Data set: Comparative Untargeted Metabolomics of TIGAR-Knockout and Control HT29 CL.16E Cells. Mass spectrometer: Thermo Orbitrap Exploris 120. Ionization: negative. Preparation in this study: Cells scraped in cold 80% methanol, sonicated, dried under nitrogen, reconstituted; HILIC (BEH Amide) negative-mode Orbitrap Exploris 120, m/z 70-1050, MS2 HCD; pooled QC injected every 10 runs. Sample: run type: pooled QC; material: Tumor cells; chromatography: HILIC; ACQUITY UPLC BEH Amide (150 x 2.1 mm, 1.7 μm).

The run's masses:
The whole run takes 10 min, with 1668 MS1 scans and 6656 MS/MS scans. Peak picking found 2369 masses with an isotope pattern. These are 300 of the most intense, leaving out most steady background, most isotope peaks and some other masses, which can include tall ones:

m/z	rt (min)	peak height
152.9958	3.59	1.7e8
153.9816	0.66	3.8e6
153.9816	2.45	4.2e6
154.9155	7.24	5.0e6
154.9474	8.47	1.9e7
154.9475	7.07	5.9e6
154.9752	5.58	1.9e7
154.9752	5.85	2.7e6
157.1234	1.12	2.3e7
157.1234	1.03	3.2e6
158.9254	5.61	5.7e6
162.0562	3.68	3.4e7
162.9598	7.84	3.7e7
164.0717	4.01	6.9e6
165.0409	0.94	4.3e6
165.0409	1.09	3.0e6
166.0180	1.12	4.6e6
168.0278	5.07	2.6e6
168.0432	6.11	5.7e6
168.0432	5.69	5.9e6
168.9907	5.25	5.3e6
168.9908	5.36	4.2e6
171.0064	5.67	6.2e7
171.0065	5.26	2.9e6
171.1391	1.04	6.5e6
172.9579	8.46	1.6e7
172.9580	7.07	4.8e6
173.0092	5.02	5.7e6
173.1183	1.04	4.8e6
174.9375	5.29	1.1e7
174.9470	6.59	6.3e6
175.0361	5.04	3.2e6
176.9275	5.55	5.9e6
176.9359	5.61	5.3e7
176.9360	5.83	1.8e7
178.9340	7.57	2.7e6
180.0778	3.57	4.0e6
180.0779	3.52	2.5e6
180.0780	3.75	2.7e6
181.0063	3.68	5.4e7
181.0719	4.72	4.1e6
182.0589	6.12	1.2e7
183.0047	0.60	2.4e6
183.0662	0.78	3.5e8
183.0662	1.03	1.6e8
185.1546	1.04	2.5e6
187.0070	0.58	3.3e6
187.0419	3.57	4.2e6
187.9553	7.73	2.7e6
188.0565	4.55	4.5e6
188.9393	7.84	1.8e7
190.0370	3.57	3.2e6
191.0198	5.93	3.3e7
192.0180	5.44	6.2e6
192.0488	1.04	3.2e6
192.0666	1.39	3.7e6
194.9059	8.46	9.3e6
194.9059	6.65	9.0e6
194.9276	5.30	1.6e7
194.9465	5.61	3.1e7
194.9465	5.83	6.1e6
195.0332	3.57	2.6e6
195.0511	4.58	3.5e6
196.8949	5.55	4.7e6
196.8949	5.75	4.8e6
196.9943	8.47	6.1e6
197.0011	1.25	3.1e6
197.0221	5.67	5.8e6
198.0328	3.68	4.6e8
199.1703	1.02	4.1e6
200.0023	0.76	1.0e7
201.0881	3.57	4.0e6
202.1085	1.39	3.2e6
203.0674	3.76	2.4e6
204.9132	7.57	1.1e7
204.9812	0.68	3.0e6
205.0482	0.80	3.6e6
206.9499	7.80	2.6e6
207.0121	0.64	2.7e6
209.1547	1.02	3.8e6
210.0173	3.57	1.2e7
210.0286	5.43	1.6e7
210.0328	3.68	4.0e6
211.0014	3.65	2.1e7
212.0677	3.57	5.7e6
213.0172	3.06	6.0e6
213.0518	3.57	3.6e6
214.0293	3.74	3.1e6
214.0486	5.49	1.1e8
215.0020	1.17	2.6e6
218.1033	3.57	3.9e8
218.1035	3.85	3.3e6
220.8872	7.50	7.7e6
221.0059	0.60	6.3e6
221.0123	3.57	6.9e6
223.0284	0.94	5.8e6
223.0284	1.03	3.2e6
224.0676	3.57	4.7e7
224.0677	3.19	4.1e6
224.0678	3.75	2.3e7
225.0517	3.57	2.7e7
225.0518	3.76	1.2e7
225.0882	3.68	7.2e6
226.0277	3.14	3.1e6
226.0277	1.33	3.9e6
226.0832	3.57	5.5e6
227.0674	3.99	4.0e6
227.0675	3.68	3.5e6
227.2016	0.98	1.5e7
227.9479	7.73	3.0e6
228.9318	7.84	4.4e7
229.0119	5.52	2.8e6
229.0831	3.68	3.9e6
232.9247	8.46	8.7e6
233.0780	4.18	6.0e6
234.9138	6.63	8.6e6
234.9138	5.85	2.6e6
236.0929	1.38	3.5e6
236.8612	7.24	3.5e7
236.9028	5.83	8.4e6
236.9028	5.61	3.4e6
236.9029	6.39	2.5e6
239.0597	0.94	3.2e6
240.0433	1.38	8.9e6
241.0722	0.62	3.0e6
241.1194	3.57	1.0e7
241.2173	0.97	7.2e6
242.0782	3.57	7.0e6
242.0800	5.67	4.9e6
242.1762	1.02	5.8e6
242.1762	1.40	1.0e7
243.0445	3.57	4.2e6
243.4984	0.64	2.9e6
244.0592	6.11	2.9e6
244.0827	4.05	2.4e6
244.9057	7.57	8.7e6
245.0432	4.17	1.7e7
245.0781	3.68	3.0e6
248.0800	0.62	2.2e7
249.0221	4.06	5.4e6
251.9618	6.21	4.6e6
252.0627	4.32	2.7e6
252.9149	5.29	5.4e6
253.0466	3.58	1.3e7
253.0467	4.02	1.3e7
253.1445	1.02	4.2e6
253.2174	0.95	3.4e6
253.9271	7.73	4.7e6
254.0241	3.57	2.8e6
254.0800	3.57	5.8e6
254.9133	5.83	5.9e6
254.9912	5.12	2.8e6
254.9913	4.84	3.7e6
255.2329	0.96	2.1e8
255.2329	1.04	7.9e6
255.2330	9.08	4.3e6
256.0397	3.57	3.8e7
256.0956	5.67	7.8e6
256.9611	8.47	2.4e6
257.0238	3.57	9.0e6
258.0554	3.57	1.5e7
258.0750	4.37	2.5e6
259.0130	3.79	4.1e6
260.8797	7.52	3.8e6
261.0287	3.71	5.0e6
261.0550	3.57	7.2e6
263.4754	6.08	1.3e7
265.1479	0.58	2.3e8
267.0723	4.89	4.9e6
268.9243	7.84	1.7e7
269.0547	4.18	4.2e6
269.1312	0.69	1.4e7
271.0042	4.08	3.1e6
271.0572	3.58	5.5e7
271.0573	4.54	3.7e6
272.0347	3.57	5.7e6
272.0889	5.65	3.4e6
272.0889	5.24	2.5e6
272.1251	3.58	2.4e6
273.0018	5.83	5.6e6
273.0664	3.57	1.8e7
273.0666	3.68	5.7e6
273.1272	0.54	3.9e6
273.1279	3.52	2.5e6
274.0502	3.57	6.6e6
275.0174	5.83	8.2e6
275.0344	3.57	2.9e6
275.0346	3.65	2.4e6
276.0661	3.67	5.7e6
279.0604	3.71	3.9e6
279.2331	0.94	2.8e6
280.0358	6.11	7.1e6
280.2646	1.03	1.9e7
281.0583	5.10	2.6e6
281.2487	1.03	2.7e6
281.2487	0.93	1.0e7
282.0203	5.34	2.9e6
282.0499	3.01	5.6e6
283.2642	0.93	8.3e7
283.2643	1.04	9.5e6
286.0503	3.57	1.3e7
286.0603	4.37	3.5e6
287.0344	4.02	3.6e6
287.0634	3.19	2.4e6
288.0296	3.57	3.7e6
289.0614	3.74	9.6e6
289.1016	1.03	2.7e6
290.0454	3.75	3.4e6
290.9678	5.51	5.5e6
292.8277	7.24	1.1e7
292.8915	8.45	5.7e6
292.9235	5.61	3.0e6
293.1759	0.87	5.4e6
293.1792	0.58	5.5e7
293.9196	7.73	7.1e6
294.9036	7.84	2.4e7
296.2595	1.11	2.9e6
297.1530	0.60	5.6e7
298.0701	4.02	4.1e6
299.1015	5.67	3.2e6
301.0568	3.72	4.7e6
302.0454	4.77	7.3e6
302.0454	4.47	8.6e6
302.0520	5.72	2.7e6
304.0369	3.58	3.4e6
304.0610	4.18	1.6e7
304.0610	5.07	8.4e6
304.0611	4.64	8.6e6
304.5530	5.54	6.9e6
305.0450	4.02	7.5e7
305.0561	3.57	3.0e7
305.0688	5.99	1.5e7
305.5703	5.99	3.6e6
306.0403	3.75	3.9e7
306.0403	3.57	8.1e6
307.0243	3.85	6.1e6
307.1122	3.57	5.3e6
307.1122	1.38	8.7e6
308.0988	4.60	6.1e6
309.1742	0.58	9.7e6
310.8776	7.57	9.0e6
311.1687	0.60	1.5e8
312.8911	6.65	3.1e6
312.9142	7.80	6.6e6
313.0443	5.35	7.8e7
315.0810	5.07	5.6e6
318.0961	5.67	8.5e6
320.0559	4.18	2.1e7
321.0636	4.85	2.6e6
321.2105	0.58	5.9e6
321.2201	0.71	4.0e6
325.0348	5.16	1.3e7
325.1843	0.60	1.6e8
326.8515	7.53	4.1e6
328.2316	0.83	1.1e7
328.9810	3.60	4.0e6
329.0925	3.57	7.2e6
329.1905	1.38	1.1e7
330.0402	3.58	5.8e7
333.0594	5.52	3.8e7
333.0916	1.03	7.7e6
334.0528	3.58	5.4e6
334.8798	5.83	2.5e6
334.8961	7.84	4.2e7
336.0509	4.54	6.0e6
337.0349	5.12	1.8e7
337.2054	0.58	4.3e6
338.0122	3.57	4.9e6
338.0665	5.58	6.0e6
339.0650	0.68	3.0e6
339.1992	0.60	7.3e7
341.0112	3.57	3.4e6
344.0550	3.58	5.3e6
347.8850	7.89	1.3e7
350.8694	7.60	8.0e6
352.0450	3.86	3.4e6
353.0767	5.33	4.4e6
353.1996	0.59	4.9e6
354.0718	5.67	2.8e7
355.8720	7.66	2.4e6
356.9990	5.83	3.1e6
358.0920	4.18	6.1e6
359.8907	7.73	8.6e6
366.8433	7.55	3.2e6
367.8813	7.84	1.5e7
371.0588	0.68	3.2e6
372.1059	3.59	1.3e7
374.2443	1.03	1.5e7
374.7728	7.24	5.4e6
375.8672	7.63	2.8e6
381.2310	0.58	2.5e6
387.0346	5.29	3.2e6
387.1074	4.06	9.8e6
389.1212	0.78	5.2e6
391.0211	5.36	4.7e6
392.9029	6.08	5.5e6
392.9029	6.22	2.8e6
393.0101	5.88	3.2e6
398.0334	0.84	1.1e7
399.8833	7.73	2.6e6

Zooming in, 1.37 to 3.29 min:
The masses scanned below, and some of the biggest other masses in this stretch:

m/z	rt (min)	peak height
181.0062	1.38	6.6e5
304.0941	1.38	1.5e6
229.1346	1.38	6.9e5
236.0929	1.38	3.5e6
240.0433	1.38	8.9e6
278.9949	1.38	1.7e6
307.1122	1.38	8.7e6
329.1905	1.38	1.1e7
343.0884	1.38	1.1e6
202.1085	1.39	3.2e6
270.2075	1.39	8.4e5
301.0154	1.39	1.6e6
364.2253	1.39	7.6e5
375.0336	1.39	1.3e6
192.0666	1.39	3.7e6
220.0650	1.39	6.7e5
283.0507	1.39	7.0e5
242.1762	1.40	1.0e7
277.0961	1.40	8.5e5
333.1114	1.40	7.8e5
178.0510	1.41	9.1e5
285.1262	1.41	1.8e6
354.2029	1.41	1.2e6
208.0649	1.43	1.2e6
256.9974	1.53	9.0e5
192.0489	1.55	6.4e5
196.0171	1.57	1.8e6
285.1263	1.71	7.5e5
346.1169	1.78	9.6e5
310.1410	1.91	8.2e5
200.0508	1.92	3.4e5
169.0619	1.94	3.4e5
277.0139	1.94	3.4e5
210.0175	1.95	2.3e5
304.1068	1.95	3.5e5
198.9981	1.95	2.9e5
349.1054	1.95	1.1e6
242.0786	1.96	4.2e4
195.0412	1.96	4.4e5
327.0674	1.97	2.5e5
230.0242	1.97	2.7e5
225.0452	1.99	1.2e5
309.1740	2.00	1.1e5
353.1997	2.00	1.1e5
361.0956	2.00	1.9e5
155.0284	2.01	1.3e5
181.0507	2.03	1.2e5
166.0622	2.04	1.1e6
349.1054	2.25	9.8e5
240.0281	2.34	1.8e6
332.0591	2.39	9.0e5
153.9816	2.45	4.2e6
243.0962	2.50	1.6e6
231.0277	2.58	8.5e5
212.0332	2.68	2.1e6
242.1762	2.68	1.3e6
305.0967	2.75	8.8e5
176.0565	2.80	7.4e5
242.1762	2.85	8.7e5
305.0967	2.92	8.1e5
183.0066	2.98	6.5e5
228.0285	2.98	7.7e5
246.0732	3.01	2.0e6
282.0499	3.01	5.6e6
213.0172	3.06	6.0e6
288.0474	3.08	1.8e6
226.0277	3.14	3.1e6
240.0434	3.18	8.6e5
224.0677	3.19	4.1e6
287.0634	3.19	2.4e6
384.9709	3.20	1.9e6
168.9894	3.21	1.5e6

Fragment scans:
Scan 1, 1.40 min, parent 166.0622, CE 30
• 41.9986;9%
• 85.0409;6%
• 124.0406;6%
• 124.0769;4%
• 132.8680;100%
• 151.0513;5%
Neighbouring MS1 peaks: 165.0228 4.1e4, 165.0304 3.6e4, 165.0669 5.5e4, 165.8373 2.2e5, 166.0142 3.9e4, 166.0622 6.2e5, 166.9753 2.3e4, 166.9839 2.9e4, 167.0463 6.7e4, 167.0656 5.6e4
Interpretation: Ion formula C7H8N3O2-; adduct and structure open. This scan alone may not settle the call. Much of the strong signal is not assigned to this ion.

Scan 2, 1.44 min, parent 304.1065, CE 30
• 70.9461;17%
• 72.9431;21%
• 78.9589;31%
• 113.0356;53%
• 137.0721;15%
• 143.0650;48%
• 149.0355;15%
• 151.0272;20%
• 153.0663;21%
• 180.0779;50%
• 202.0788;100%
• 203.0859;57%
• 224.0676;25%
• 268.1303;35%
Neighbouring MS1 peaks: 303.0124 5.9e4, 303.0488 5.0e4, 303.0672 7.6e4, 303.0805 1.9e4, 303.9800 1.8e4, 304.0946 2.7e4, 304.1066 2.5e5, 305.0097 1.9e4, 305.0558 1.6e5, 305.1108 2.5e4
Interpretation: Mass differences fit HCl to 268.1303. Small ions: 137.0721 C7H9N2O-, 113.0356 C4H5N2O2-.

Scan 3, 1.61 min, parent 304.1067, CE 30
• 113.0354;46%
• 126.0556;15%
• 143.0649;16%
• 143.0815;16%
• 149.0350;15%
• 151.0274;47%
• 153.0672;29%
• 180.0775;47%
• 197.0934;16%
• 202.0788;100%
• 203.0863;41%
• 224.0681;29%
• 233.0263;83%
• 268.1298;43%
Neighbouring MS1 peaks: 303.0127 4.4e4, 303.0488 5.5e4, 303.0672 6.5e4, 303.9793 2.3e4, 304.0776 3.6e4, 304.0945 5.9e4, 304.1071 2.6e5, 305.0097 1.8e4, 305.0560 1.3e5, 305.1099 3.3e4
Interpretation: Mass differences fit HCl to 268.1298. Small ions: 153.0672 C7H9N2O2-, 126.0556 C6H8NO2-, 113.0354 C4H5N2O2-.

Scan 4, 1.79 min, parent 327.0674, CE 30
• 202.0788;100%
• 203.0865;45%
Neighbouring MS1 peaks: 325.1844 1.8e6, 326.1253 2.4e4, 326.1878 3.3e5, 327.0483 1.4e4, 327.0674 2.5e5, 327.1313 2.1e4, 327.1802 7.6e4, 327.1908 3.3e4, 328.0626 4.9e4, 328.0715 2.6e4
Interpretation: Ranked ion formulas (unconfirmed): C18H12FO5- 0.84. If right, neutral C18H13FO5, [M-H]-.

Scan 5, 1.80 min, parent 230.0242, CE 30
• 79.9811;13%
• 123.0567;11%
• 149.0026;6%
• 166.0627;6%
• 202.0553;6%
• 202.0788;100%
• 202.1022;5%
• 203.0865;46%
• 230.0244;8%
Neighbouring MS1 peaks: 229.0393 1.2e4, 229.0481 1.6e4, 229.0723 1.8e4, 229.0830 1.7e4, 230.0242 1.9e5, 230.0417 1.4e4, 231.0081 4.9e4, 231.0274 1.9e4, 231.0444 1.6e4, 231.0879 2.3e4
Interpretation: Ion formula C7H8N3O4S-; adduct and structure open. Much of the strong signal is not assigned to this ion.

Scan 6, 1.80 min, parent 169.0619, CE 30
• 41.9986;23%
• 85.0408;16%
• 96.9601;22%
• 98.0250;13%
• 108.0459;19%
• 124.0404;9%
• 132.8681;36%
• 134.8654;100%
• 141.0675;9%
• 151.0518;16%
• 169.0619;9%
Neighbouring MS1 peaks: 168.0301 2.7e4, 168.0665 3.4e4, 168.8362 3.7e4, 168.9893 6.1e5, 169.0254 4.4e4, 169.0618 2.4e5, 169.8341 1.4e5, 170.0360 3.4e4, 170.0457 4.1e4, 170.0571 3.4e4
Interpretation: Best ion formula, uncertain: C7H9N2O3-. Much of the strong signal is not assigned to this ion. The spectrum may be mixed.

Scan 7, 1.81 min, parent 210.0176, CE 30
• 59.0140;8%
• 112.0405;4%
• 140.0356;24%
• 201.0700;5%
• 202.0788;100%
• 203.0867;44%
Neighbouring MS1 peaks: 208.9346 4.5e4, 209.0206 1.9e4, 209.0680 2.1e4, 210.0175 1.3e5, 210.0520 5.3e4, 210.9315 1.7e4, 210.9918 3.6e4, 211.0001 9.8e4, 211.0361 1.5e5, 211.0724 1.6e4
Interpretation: Small ions: 59.0140 C2H3O2-.

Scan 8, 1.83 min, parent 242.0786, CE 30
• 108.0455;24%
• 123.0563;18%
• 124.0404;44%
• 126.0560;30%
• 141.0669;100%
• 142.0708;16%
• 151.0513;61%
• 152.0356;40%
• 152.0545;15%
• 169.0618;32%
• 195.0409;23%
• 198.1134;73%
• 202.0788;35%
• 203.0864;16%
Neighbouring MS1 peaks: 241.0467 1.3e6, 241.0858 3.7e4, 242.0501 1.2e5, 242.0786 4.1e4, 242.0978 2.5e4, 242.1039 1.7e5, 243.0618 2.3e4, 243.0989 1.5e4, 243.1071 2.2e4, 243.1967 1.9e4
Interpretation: Best ion formula, uncertain: C9H12N3O5-. The spectrum may be mixed.
Peaks: 195.0409 C8H7N2O4- loss of CH5NO; 169.0618 C7H9N2O3- loss of C2H3NO2; 152.0356 C7H6NO3- loss of C2H6N2O2; 151.0513 C7H7N2O2- loss of C2H5NO3; 141.0669 C6H9N2O2- loss of C3H3NO3; 126.0560 C6H8NO2- loss of C3H4N2O3; 124.0404 C6H6NO2- loss of C3H6N2O3; 123.0563 C6H7N2O- loss of C3H5NO4; 108.0455 C6H6NO- loss of C3H6N2O4

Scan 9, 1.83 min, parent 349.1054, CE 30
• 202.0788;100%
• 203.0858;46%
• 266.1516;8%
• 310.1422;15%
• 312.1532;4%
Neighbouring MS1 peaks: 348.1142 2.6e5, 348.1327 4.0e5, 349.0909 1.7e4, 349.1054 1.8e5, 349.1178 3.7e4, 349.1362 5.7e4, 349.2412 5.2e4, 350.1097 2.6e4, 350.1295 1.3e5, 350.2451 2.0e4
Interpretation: Ranked ion formulas (unconfirmed): C17H21N2O2S2- 0.14.

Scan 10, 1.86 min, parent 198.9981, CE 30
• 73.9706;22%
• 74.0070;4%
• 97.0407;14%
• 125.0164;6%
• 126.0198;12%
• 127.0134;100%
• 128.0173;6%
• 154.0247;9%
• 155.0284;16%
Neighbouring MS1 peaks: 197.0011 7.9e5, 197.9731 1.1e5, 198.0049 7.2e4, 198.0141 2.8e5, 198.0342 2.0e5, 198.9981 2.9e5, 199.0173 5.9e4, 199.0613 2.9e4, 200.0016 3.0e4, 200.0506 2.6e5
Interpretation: Ion formula C9H6ClO3-; adduct and structure open. The selected precursor is its M+2 isotope peak.

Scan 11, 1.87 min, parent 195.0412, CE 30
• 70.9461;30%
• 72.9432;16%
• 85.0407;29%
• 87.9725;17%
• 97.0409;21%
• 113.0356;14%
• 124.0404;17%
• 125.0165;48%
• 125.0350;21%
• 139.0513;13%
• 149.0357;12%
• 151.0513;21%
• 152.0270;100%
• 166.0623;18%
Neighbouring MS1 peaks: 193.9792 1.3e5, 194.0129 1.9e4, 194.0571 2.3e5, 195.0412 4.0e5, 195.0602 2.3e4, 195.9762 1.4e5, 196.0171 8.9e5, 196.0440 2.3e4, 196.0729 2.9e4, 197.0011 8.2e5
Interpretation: Best ion formula, uncertain: C8H7N2O4-. Another ion of the same compound would help confirm this. Much of the strong signal is not assigned to this ion.

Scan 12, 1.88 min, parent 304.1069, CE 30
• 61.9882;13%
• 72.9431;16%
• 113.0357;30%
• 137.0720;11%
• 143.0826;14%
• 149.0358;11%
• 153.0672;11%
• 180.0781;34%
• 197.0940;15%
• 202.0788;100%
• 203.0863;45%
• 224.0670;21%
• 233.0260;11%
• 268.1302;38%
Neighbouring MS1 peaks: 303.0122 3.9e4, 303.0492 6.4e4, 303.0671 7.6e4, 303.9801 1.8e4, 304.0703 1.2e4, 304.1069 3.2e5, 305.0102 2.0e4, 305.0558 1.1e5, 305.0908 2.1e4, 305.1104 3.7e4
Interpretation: Mass differences fit HCl to 268.1302. Small ions: 153.0672 C7H9N2O2-, 143.0826 C6H11N2O2-, 137.0720 C7H9N2O-, 113.0357 C4H5N2O2-.

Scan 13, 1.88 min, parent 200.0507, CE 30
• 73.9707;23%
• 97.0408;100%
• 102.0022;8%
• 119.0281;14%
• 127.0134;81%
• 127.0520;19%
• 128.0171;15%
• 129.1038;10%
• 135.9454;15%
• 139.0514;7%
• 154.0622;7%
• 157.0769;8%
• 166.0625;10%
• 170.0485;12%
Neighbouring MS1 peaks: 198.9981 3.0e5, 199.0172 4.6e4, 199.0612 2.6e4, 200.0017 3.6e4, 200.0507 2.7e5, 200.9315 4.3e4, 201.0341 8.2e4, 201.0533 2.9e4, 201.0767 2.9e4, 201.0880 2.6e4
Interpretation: Small ions: 154.0622 C6H8N3O2-, 139.0514 C6H7N2O2-, 97.0408 C4H5N2O-.

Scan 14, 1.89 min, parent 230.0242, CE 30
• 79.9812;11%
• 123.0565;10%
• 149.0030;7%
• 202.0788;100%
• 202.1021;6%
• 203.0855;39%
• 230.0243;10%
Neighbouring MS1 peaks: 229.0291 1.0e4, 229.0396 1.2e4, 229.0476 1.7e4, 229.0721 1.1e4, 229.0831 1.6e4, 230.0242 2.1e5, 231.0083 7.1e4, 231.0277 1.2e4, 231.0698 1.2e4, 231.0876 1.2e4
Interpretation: Ion formula C7H8N3O4S-; adduct and structure open. Much of the strong signal is not assigned to this ion.

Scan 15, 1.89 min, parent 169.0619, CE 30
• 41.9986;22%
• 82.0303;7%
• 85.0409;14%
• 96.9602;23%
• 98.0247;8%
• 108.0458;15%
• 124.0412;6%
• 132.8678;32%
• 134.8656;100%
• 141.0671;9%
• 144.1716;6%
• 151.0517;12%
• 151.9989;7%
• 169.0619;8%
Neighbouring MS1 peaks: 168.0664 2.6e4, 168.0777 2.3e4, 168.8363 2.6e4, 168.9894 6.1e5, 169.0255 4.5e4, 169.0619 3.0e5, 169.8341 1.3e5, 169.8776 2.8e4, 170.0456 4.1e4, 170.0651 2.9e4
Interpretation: Best ion formula, uncertain: C7H9N2O3-. Much of the strong signal is not assigned to this ion. The spectrum may be mixed.

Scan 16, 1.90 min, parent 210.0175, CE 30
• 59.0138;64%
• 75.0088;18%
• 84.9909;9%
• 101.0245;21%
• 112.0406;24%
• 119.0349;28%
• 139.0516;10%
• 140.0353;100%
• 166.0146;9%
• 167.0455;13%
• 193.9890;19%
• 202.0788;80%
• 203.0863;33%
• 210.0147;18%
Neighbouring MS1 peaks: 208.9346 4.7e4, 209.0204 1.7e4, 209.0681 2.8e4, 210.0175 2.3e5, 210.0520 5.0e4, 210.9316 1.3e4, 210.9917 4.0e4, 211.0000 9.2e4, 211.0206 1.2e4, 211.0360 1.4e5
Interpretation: Mass differences fit H3PO4 to 112.0406. Small ions: 119.0349 C4H7O4-, 112.0406 C5H6NO2-, 101.0245 C4H5O3-, 75.0088 C2H3O3-, 59.0138 C2H3O2-.

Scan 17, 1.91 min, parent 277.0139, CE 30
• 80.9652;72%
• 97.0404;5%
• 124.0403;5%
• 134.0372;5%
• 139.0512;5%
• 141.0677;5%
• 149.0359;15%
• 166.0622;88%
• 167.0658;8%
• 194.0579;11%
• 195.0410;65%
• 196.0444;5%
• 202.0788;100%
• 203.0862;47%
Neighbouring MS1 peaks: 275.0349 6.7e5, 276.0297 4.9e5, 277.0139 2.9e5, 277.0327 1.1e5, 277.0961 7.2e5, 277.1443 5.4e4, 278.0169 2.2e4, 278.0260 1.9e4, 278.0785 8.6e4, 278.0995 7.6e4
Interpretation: Small ions: 124.0403 C6H6NO2-, 97.0404 C4H5N2O-. The spectrum may be mixed.

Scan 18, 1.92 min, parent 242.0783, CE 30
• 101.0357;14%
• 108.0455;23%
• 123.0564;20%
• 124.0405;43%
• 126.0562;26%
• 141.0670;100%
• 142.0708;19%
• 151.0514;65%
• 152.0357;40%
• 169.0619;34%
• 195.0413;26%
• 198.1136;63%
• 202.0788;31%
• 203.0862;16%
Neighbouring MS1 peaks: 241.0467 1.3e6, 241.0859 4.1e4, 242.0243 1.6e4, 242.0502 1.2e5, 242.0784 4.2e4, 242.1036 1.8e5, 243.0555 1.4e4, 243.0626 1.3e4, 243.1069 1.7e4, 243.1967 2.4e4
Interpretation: Best ion formula, uncertain: C9H12N3O5-. The spectrum may be mixed.
Peaks: 195.0413 C8H7N2O4- loss of CH5NO; 169.0619 C7H9N2O3- loss of C2H3NO2; 152.0357 C7H6NO3- loss of C2H6N2O2; 151.0514 C7H7N2O2- loss of C2H5NO3; 141.0670 C6H9N2O2- loss of C3H3NO3; 126.0562 C6H8NO2- loss of C3H4N2O3; 124.0405 C6H6NO2- loss of C3H6N2O3; 123.0564 C6H7N2O- loss of C3H5NO4; 108.0455 C6H6NO- loss of C3H6N2O4; 101.0357 C3H5N2O2- loss of C6H7NO3

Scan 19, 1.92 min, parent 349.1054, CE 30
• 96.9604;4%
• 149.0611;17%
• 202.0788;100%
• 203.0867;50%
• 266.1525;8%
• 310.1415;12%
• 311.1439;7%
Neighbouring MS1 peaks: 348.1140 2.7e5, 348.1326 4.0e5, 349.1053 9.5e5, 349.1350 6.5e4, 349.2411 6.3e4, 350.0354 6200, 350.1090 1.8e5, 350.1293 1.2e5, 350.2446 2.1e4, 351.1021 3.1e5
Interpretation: Ranked ion formulas (unconfirmed): C19H16F3O3- 0.32.

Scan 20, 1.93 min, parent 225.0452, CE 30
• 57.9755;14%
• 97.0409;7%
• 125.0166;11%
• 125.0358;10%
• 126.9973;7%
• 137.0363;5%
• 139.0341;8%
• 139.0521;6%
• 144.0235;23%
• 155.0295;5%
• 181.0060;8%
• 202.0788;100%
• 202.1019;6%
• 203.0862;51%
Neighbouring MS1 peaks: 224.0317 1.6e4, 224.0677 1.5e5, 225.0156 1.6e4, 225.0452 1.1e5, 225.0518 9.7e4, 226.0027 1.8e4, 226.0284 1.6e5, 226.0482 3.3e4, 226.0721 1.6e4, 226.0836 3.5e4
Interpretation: Small ions: 125.0358 C5H5N2O2-, 97.0409 C4H5N2O-. The spectrum may be mixed.

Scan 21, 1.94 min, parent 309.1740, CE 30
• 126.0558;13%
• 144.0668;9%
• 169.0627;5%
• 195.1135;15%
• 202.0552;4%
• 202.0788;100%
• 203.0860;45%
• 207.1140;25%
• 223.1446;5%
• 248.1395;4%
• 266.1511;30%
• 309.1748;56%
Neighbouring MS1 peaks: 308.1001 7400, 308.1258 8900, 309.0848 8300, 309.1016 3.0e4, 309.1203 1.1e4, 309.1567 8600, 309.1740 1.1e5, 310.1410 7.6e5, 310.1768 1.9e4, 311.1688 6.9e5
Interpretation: No confident match or formula.

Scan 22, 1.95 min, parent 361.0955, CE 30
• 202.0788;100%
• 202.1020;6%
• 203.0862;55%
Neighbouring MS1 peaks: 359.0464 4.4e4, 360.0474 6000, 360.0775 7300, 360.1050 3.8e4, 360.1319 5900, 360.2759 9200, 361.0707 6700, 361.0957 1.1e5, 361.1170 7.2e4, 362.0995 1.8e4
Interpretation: Ranked ion formulas (unconfirmed): C18H18ClN2O4- 0.15.

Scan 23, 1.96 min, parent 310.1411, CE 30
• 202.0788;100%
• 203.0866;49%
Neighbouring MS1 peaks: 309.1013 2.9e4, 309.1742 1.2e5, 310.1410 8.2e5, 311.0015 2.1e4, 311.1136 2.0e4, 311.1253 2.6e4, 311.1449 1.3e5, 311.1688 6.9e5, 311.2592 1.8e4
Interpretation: Ranked ion formulas (unconfirmed): C20H18F2N- 0.42.

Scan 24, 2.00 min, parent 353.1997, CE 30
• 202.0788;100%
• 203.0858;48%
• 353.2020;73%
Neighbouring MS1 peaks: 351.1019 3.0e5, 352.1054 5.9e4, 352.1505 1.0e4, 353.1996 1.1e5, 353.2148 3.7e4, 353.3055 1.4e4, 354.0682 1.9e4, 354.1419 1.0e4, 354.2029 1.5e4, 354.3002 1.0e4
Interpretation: Probably not a sample metabolite as such: copper adduct ion, CuC16H36NO3-.

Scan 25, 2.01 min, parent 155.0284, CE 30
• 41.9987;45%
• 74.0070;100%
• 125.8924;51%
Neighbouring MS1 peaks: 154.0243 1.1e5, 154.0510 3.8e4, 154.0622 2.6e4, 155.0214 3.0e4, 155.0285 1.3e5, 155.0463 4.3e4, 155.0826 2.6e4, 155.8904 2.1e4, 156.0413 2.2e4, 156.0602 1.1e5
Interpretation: Ion formula C6H7N2OS-; adduct and structure open.
Peaks: 74.0070 C2H4NS- loss of C4H3NO; 41.9987 CNO- loss of C5H7NS

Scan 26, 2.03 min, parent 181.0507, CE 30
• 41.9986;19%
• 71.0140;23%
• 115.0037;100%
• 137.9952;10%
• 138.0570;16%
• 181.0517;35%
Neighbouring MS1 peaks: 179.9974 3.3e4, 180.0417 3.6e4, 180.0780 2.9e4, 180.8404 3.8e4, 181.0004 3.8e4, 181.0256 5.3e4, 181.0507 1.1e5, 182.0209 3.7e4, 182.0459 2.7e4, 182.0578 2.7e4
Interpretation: C9H9O4-; most likely C9H10O4 as [M-H]-. No structure assigned.
Structure candidates for C9H10O4 [M-H]-, most likely first: O=C(O)C1C2C=CC(C2)C1C(=O)O: 0.40; 4-oxo-4-[(2E)-penta-2,4-dienoxy]but-2-enoic acid, C=CC=CCOC(=O)C=CC(=O)O: 0.07; 4-oxo-4-pent-4-yn-2-yloxybut-2-enoic acid, C#CCC(C)OC(=O)C=CC(=O)O: 0.06; other: 0.47
Peaks: 181.0517 precursor; 115.0037 C4H3O4- loss of C5H6; 71.0140 C3H3O2- loss of C6H6O2

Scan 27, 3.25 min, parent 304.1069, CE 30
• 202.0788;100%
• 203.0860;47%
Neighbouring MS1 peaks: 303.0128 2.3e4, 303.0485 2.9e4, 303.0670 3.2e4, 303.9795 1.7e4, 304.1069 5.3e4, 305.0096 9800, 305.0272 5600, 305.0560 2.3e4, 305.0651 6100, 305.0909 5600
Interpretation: Ranked ion formulas (unconfirmed): C16H13F3N3- 0.39.

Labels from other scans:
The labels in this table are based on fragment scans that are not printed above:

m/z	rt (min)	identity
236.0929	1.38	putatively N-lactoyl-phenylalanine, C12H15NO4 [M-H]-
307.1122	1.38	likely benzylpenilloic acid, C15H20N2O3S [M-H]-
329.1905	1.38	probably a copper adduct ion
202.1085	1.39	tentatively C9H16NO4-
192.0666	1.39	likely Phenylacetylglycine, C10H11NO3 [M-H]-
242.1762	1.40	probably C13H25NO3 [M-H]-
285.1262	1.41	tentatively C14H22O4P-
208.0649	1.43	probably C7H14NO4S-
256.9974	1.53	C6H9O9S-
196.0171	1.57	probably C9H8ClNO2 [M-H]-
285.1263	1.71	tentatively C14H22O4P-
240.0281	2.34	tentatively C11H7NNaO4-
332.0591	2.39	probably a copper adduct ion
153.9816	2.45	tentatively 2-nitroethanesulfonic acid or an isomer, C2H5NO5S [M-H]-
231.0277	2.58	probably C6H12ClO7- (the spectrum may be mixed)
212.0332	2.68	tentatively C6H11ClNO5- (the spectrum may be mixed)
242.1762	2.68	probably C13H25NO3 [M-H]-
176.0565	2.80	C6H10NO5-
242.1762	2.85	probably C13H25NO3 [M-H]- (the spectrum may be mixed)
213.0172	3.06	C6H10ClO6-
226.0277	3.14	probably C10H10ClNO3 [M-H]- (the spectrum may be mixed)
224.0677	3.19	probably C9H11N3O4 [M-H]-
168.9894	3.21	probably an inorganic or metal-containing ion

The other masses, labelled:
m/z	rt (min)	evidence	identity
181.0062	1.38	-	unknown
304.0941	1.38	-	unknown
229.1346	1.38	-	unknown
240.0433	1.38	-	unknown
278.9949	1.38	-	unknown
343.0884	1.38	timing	probably [M+Cl]- of the molecule that gives 307.1122 (likely benzylpenilloic acid)
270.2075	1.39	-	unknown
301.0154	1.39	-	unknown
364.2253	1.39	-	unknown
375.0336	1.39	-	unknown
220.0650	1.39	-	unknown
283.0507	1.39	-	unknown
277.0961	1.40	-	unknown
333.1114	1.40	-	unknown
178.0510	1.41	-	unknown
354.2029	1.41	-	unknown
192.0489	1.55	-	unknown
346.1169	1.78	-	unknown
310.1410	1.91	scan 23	unknown
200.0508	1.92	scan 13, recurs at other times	unknown (perhaps background, or a peak's tail)
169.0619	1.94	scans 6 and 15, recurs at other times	tentatively C7H9N2O3- (the spectrum may be mixed) (perhaps background, or a peak's tail)
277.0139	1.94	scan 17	unknown
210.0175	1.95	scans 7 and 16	unknown
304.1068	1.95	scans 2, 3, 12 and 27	unknown
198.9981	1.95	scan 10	perhaps an isotope peak of C9H6ClO3-
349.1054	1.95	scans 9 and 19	unknown
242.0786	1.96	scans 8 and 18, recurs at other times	tentatively C9H12N3O5- (the spectrum may be mixed) (perhaps background, or a peak's tail)
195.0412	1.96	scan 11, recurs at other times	tentatively C8H7N2O4- (the spectrum may be mixed) (perhaps background, or a peak's tail)
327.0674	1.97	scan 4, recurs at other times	unknown (perhaps background, or a peak's tail)
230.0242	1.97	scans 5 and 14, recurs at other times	probably C7H8N3O4S- (the spectrum may be mixed) (perhaps background, or a peak's tail)
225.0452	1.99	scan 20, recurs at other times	unknown (perhaps background, or a peak's tail)
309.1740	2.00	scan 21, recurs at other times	unknown (perhaps background, or a peak's tail)
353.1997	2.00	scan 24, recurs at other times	probably a copper adduct ion (perhaps background, or a peak's tail)
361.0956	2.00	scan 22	unknown
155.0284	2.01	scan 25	C6H7N2OS-
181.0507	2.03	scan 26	probably C9H10O4 [M-H]-
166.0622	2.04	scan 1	probably C7H8N3O2- (the spectrum may be mixed)
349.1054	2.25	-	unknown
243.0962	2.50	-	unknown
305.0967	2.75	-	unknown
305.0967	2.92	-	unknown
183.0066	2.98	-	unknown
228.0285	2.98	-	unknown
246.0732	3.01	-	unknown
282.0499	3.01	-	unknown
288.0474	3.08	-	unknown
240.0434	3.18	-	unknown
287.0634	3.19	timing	probably [M+NO3]- of the molecule that gives 224.0677 (C9H11N3O4)
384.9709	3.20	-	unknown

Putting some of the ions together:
- At 1.38 min, 2 masses probably come from one molecule, likely benzylpenilloic acid (C15H20N2O3S): 307.1122 [M-H]- and 343.0884 [M+Cl]-.
- At 3.19 min, 2 masses probably come from one molecule, C9H11N3O4: 224.0677 [M-H]- and 287.0634 [M+NO3]-.